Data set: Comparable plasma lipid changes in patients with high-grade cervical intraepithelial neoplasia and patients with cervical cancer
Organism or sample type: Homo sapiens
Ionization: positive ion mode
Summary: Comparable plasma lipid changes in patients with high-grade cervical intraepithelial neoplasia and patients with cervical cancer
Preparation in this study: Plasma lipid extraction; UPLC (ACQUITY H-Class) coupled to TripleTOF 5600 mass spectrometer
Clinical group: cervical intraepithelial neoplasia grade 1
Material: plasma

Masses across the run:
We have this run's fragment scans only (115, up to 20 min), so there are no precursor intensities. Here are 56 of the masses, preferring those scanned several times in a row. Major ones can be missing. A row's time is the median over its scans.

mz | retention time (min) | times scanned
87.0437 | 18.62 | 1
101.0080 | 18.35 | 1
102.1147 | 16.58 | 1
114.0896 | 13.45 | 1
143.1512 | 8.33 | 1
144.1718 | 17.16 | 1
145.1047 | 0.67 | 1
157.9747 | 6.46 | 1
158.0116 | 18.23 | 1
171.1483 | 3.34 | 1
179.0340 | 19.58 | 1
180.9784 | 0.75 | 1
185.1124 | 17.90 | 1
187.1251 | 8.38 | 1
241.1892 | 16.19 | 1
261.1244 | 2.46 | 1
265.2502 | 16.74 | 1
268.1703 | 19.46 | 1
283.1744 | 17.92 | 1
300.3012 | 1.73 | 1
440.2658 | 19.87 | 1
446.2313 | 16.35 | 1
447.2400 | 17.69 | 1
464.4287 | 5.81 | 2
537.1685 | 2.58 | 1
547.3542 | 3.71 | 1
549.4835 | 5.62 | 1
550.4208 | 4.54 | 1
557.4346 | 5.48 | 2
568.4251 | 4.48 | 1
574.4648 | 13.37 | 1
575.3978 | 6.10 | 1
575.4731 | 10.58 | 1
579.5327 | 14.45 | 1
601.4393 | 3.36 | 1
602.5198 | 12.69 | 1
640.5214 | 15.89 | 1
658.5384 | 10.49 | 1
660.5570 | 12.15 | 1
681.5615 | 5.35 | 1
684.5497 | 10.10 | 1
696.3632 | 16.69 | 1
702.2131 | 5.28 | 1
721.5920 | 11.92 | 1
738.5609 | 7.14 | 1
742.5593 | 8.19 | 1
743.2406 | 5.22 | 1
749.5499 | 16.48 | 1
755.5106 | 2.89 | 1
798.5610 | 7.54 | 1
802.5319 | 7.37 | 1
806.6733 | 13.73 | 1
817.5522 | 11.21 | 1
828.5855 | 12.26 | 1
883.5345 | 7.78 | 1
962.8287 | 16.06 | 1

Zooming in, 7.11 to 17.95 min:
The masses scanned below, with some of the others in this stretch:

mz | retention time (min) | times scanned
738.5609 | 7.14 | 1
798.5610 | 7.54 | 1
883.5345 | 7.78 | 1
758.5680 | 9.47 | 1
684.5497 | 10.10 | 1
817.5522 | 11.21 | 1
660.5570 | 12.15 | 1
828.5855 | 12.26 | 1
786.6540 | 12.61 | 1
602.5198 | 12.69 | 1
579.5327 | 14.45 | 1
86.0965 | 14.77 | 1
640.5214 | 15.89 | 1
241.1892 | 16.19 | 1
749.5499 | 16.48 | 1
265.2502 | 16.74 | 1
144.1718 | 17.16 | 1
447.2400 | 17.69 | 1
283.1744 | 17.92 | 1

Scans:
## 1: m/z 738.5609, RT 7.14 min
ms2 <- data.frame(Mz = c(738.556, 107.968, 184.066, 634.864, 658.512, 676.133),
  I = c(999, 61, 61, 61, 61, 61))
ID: Best ion formula, uncertain: C42H78N2O6P+. What was isolated is the M+1 isotope of that ion.

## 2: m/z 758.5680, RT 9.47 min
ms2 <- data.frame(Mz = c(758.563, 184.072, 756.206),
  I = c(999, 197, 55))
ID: Tentatively the lipid PC 34:2 (C42H80NO8P, [M+H]+). (p = 0.52).
Assigned peaks: 184.072 C5H15NO4P+; 758.563 precursor

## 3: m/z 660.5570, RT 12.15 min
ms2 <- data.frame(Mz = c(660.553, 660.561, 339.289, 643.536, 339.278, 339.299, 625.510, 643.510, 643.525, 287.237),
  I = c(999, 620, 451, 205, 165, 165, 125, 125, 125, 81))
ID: Best ion formula, uncertain: C41H74NO5+. This scan alone may not settle the call. (p = 0.89).
Assigned peaks: 287.237 C20H31O+; 339.289 C21H39O3+; 643.525 C41H71O5+; 643.536 C41H71O5+; 660.553 precursor; 660.561 precursor

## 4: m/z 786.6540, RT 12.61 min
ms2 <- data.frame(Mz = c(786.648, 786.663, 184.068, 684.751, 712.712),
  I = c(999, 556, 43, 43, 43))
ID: Best ion formula, uncertain: C45H90N2O6P+. What was isolated is the M+1 isotope of that ion.

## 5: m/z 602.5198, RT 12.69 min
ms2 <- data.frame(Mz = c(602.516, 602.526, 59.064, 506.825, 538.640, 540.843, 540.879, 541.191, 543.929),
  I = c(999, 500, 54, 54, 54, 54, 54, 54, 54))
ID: Reads as inorganic or metal-containing ion. (p = 0.65)

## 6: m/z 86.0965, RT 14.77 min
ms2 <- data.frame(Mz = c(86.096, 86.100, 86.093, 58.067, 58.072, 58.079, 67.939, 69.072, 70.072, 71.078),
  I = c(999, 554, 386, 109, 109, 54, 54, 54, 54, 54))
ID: Best ion formula, uncertain: C5H12N+.

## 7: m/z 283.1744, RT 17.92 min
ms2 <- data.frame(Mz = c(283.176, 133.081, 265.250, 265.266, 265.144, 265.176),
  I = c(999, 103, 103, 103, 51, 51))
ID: Best ion formula, uncertain: C12H27O7+. This scan alone may not settle the call.

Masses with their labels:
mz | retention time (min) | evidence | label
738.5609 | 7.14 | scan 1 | perhaps an isotope peak of C42H78N2O6P+
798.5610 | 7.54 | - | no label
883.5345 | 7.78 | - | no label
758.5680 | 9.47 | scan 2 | tentatively PC 34:2, C42H80NO8P [M+H]+
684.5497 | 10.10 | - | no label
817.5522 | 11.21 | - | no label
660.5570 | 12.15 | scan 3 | tentatively C41H74NO5+
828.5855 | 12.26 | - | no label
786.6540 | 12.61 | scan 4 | perhaps an isotope peak of C45H90N2O6P+
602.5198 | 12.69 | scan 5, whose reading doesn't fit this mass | no label
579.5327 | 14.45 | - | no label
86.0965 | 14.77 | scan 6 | tentatively C5H12N+
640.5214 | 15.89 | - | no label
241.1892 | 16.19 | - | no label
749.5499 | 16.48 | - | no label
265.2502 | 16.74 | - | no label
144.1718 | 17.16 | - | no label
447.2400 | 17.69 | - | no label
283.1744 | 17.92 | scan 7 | tentatively C12H27O7+